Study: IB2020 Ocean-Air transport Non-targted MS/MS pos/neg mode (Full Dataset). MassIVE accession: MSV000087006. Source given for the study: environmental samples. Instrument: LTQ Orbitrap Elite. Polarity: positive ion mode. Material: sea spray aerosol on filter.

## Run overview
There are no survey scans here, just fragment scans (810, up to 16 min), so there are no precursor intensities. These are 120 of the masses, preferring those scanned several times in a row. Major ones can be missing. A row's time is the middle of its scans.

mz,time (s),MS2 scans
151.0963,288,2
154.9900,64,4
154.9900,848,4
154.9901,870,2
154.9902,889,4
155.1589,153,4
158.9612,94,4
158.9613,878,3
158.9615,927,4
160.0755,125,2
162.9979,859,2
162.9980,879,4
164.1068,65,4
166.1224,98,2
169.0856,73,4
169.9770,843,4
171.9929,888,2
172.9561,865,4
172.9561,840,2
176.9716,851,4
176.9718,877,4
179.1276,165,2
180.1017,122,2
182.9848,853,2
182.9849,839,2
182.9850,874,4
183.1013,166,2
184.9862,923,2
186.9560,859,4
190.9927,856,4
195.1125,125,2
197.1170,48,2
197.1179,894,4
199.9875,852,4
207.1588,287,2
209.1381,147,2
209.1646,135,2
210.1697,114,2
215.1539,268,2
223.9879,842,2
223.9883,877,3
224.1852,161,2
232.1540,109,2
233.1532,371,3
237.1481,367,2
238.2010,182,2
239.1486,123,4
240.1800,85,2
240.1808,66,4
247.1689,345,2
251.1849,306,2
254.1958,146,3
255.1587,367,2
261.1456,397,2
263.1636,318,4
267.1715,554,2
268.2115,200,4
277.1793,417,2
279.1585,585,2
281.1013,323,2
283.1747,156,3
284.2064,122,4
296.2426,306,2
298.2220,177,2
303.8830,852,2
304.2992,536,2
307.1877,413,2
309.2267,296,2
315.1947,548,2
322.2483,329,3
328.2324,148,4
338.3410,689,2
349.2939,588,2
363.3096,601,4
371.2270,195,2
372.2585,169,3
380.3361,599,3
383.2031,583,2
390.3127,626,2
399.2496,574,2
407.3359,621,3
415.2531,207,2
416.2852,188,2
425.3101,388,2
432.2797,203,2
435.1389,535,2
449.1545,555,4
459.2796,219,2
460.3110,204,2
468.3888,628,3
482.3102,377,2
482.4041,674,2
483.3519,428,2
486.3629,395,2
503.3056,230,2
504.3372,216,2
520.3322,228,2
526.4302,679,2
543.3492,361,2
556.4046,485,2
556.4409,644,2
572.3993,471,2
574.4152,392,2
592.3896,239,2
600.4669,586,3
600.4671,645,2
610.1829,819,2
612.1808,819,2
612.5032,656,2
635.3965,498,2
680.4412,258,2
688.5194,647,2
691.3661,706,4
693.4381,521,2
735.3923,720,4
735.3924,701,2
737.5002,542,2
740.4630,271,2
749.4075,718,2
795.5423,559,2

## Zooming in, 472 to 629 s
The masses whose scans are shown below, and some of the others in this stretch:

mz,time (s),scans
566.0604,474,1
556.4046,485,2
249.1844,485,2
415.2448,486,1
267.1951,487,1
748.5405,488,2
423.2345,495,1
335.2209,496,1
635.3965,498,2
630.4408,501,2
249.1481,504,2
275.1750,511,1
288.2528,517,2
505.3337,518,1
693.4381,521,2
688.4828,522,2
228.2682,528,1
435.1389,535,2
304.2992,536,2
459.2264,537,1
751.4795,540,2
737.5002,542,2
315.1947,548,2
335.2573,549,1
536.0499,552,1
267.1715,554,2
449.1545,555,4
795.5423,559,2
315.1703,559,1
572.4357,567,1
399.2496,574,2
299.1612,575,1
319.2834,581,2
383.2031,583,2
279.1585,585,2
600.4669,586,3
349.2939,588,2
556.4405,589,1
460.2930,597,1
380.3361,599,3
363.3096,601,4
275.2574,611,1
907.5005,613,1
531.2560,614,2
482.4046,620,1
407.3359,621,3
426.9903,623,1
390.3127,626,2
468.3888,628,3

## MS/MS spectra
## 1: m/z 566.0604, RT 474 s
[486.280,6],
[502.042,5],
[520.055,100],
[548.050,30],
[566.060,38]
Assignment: Mass differences fit H2O to 548.050, CH2O2 to 520.055.

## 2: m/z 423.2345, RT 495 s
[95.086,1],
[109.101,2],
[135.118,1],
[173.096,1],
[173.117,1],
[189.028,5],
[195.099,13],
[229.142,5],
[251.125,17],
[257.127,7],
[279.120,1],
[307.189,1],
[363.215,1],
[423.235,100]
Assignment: C21H36NaO7+; most likely C21H36O7 as [M+Na]+. No structure assigned.
Peak formulas, by exact mass:
- m/z 95.086 C7H11+
- m/z 109.101 C8H13+
- m/z 173.096 C12H13O+
- m/z 173.117 C9H17O3+
- m/z 195.099 C9H16NaO3+
- m/z 229.142 C12H21O4+ loss of C9H15NaO3
- m/z 251.125 C12H20NaO4+ loss of C9H16O3
- m/z 279.120 C13H20NaO5+ loss of C8H16O2
- m/z 307.189 C18H27O4+
- m/z 363.215 C21H31O5+
- m/z 423.235 C21H36NaO7+ (precursor)

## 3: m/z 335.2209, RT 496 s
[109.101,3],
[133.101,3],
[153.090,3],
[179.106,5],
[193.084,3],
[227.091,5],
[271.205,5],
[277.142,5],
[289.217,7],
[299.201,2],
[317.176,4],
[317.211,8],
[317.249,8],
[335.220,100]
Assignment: Ion formula C20H31O4+; adduct and structure open.
Peak formulas, by exact mass:
- m/z 109.101 C8H13+
- m/z 133.101 C10H13+
- m/z 153.090 C9H13O2+ loss of C11H18O2
- m/z 179.106 C11H15O2+ loss of C9H16O2
- m/z 271.205 C19H27O+ loss of CH2O2 + H2O
- m/z 277.142 C16H21O4+ loss of C4H10
- m/z 317.211 C20H29O3+ loss of H2O
- m/z 335.220 C20H31O4+ (precursor)

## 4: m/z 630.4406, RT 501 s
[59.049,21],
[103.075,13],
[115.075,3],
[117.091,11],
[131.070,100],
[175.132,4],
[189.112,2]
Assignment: C30H64NO12+; most likely C30H60O12 as [M+NH4]+. No structure assigned.
Peak formulas, by exact mass:
- m/z 59.049 C3H7O+
- m/z 103.075 C5H11O2+
- m/z 117.091 C6H13O2+
- m/z 131.070 C6H11O3+
Chance of each structure for C30H60O12 [M+NH4]+:
- CC(O)COC(C)COC(C)COC(C)COC(C)COC(C)COC(C)COC(C)COC(C)COC(C)C(=O)O (in silico): 0.11
- CC(O)COC(C)COC(C)COC(C)COC(C)COC(C)COC(C)COC(C)COC(C)COCCC(=O)O: 0.04
- something else: 0.85

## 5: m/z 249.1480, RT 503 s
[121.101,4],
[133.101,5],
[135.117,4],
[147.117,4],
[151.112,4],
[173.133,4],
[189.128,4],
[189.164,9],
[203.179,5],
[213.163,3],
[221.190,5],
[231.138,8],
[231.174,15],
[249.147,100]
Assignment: C15H21O3+; most likely C15H20O3 as [M+H]+. No structure assigned.
Peak formulas, by exact mass:
- m/z 121.101 C9H13+ loss of C6H8O3
- m/z 133.101 C10H13+ loss of C5H8O3
- m/z 135.117 C10H15+ loss of C5H6O3
- m/z 147.117 C11H15+ loss of C4H6O3
- m/z 151.112 C10H15O+ loss of C5H6O2
- m/z 173.133 C13H17+ loss of C2H4O3
- m/z 189.128 C13H17O+ loss of C2H4O2
- m/z 231.138 C15H19O2+ loss of H2O
- m/z 249.147 C15H21O3+ (precursor)

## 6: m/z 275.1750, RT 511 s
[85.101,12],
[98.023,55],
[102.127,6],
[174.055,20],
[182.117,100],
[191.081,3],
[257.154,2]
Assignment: C16H23N2O2+; most likely C16H22N2O2 as [M+H]+. No structure assigned. Likely class: Benzene and substituted derivatives.
Peak formulas, by exact mass:
- m/z 85.101 C6H13+ loss of C10H10N2O2
- m/z 98.023 C4H4NO2+ loss of C12H19N
- m/z 102.127 C6H16N+ loss of C10H7NO2
- m/z 174.055 C10H8NO2+ loss of C6H15N
- m/z 182.117 C10H16NO2+ loss of C6H7N

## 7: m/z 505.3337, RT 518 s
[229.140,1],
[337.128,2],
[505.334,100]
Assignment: Ion formula C24H50NaO9+; adduct and structure open. This ion alone may not settle the call.

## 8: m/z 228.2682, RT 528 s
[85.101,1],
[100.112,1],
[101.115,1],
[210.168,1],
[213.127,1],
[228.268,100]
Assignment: Ion formula C15H34N+; adduct and structure open.

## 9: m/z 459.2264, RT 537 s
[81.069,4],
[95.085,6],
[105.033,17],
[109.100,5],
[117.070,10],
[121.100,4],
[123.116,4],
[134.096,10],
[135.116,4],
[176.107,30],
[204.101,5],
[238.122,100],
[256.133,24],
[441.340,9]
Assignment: By mass alone: 134.096 C9H12N+, 117.070 C9H9+, 95.085 C7H11+. Candidate ion formulas, none certain: C28H31N2O4+ 0.42. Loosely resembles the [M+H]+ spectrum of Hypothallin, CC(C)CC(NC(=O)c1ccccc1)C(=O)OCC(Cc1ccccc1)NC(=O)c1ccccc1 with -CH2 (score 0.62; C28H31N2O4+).

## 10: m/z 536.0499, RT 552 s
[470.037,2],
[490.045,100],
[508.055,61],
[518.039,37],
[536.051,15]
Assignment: Mass differences fit H2O to 518.039, CO to 508.055, CH2O2 to 490.045. Candidate ion formulas, none certain: C24H20Cl2NO9+ 0.46.

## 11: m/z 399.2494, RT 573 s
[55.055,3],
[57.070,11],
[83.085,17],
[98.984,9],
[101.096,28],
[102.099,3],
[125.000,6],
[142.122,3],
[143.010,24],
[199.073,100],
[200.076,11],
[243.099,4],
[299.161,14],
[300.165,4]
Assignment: Tri(butoxyethyl)phosphate, C18H39O7P, [M+H]+, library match (level 2). SMILES CCCCOCCOP(=O)(OCCOCCCC)OCCOCCCC.
Peak formulas, by exact mass:
- m/z 57.070 C4H9+
- m/z 83.085 C6H11+
- m/z 98.984 H4O4P+
- m/z 101.096 C6H13O+
- m/z 125.000 C2H6O4P+
- m/z 143.010 C2H8O5P+
- m/z 199.073 C6H16O5P+
- m/z 243.099 C8H20O6P+ loss of C10H20O
- m/z 299.161 C12H28O6P+ loss of C6H12O

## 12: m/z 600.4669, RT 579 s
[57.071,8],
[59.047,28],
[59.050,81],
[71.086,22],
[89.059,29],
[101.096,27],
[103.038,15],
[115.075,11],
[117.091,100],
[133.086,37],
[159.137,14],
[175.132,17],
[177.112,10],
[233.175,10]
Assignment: C30H66NO10+; most likely C30H62O10 as [M+NH4]+. No structure assigned. Likely class: Organooxygen compounds.
Peak formulas, by exact mass:
- m/z 57.071 C4H9+
- m/z 59.050 C3H7O+
- m/z 71.086 C5H11+
- m/z 89.059 C4H9O2+
- m/z 101.096 C6H13O+
- m/z 103.038 C4H7O3+
- m/z 115.075 C6H11O2+
- m/z 117.091 C6H13O2+
- m/z 133.086 C6H13O3+
- m/z 159.137 C9H19O2+
- m/z 175.132 C9H19O3+
- m/z 177.112 C8H17O4+

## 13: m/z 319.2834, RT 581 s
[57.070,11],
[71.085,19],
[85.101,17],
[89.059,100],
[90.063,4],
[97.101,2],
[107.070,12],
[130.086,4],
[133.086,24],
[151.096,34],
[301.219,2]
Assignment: [M+H]+, C18H38O4, CCCCCCCCCCCCOCCOCCOCCO, Triethylene Glycol Monododecyl Ether [level 2] The spectrum does not place double bonds or branches.
Peak formulas, by exact mass:
- m/z 57.070 C4H9+
- m/z 71.085 C5H11+
- m/z 85.101 C6H13+
- m/z 97.101 C7H13+
- m/z 107.070 C4H11O3+
- m/z 151.096 C6H15O4+ loss of C12H24

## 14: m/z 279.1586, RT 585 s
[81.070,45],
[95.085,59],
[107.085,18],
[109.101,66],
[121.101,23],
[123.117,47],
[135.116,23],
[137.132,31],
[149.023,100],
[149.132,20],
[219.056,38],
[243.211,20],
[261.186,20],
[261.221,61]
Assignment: C16H23O4+; most likely C16H22O4 as [M+H]+. No structure assigned.
Peak formulas, by exact mass:
- m/z 81.070 C6H9+ loss of C10H14O4
- m/z 95.085 C7H11+ loss of C9H12O4
- m/z 107.085 C8H11+ loss of C8H12O4
- m/z 109.101 C8H13+ loss of C8H10O4
- m/z 121.101 C9H13+ loss of C7H10O4
- m/z 123.117 C9H15+ loss of C7H8O4
- m/z 135.116 C10H15+ loss of C6H8O4
- m/z 137.132 C10H17+ loss of C6H6O4
- m/z 149.023 C8H5O3+ loss of C8H18O
- m/z 149.132 C11H17+ loss of C5H6O4
Chance of each structure for C16H22O4 [M+H]+:
- Dibutyl phthalate, CCCCOC(=O)c1ccccc1C(=O)OCCCC: 0.27
- Diisobutyl phthalate, CC(C)COC(=O)c1ccccc1C(=O)OCC(C)C: 0.05
- MEHP, CCCCC(CC)COC(=O)c1ccccc1C(=O)O: 0.04
- something else: 0.64

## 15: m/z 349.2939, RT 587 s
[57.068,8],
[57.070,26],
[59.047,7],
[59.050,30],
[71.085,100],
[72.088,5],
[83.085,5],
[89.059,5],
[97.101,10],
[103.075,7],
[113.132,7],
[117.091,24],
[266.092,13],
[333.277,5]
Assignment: C19H41O5+; most likely C19H40O5 as [M+H]+. No structure assigned. Likely class: Organooxygen compounds.
Peak formulas, by exact mass:
- m/z 57.070 C4H9+
- m/z 59.050 C3H7O+
- m/z 71.085 C5H11+
- m/z 83.085 C6H11+
- m/z 97.101 C7H13+
- m/z 103.075 C5H11O2+
- m/z 113.132 C8H17+
- m/z 117.091 C6H13O2+

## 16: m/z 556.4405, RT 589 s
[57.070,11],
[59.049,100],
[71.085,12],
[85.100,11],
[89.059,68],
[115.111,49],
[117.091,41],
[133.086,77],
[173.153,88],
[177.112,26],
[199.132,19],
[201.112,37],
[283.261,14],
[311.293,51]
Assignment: C28H62NO9+; most likely C28H58O9 as [M+NH4]+. No structure assigned. Likely class: Organooxygen compounds.
Peak formulas, by exact mass:
- m/z 57.070 C4H9+
- m/z 59.049 C3H7O+
- m/z 71.085 C5H11+
- m/z 85.100 C6H13+
- m/z 89.059 C4H9O2+
- m/z 115.111 C7H15O+
- m/z 117.091 C6H13O2+
- m/z 133.086 C6H13O3+
- m/z 173.153 C10H21O2+
- m/z 177.112 C8H17O4+
- m/z 199.132 C11H19O3+
- m/z 201.112 C10H17O4+
Chance of each structure for C28H58O9 [M+NH4]+:
- CCCCOCC(C)OCC(C)OCC(C)OCC(C)OCC(C)OCC(C)OCC(C)OCC(C)O: 0.49
- CCCCOC(C)COC(C)COC(C)COC(C)COC(C)COC(C)COC(C)COC(C)CO: 0.08
- something else: 0.43

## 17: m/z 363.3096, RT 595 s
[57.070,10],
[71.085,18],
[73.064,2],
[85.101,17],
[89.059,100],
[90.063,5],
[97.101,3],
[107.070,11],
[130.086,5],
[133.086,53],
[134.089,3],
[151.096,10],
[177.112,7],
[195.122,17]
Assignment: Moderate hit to 3,6,9,12-Tetraoxatetracosan-1-ol, CCCCCCCCCCCCOCCOCCOCCOCCO; C20H42O5 as [M+H]+. The formula is firmer than the structure. Branching and double-bond position are not determined by this spectrum.
Peak formulas, by exact mass:
- m/z 57.070 C4H9+
- m/z 71.085 C5H11+
- m/z 73.064 C4H9O+
- m/z 85.101 C6H13+
- m/z 97.101 C7H13+
- m/z 107.070 C4H11O3+
- m/z 151.096 C6H15O4+
- m/z 195.122 C8H19O5+ loss of C12H24

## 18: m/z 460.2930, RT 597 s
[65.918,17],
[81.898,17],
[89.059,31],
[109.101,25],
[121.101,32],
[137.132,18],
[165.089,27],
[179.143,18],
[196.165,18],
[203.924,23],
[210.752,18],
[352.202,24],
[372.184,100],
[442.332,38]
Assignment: By mass alone: 137.132 C10H17+, 121.101 C9H13+, 109.101 C8H13+, 89.059 C4H9O2+. Commonly read as 89.059 (polyethylene glycol unit), though other structures fit.

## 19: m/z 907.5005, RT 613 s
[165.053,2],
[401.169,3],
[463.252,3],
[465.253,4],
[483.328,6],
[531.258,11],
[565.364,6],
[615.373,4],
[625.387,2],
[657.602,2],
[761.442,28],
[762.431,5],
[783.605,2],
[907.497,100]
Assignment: Best ion formula, uncertain: C46H76NaO16+.
Peak formulas, by exact mass:
- m/z 165.053 C7H10NaO3+
- m/z 463.252 C22H39O10+
- m/z 483.328 C25H48NaO7+
- m/z 531.258 C29H39O9+
- m/z 615.373 C32H55O11+
- m/z 761.442 C40H66NaO12+ loss of C6H10O4
- m/z 907.497 C46H76NaO16+ (precursor)

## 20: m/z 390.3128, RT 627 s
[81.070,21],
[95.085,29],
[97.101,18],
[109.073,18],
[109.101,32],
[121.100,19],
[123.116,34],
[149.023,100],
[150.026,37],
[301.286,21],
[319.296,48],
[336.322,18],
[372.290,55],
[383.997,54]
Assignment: By mass alone: 121.100 C9H13+, 109.101 C8H13+, 97.101 C7H13+, 95.085 C7H11+, 81.070 C6H9+.

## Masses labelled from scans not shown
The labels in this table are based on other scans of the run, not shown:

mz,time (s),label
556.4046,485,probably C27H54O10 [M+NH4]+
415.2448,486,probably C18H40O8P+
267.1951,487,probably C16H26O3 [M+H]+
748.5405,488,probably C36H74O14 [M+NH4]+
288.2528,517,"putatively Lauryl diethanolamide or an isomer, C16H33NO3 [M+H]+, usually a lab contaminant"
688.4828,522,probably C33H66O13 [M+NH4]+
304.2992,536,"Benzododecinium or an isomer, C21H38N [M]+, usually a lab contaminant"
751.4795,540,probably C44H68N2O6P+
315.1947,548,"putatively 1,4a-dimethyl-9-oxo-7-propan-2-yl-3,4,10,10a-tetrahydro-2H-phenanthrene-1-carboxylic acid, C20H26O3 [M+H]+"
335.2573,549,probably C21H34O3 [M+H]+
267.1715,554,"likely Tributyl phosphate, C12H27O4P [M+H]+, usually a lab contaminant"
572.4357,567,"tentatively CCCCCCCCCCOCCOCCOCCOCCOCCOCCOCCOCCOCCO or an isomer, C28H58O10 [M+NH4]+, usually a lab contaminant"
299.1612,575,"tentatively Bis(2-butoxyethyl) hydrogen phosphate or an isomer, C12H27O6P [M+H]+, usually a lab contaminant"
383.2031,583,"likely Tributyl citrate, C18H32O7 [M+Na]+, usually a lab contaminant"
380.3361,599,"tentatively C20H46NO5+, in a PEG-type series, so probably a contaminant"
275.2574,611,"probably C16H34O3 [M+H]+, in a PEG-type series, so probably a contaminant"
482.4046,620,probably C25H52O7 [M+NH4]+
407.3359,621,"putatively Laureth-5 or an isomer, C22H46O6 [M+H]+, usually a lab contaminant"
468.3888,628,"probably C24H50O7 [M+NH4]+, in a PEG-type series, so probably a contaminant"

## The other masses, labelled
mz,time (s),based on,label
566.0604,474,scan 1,unknown
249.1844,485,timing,probably [M+H-H2O]+ of the molecule that gives 267.1951 (C16H26O3)
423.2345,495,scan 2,probably C21H36O7 [M+Na]+
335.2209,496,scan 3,C20H31O4+
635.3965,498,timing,probably [M+Na]+ of the molecule that gives 630.4408 (C30H60O12)
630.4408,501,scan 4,probably C30H60O12 [M+NH4]+
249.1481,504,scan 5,probably C15H20O3 [M+H]+
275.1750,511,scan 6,probably C16H22N2O2 [M+H]+
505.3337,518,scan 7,probably C24H50NaO9+
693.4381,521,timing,probably [M+Na]+ of the molecule that gives 688.4828 (C33H66O13)
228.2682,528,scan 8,probably C15H34N+
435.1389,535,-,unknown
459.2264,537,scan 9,unknown
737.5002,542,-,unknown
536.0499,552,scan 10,unknown
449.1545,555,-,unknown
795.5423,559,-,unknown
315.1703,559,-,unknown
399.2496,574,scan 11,"putatively Tri(butoxyethyl)phosphate, C18H39O7P [M+H]+, usually a lab contaminant"
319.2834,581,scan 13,"putatively Triethylene Glycol Monododecyl Ether or an isomer, C18H38O4 [M+H]+, usually a lab contaminant"
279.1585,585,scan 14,probably C16H22O4 [M+H]+
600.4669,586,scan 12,"probably C30H62O10 [M+NH4]+, in a PEG-type series, so probably a contaminant"
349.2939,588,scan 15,probably C19H40O5 [M+H]+
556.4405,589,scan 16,"probably C28H58O9 [M+NH4]+, in a PEG-type series, so probably a contaminant"
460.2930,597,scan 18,unknown
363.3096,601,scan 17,"tentatively 3,6,9,12-Tetraoxatetracosan-1-ol or an isomer, C20H42O5 [M+H]+, usually a lab contaminant"
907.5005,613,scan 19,tentatively C46H76NaO16+
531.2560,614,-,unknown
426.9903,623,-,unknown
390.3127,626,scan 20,unknown

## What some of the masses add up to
- At 487 s, 2 masses probably come from one molecule, C16H26O3: 267.1951 [M+H]+ and 249.1844 [M+H-H2O]+.
- At 501 s, 2 masses probably come from one molecule, C30H60O12: 630.4408 [M+NH4]+ and 635.3965 [M+Na]+.
- At 522 s, 2 masses probably come from one molecule, C33H66O13: 688.4828 [M+NH4]+ and 693.4381 [M+Na]+.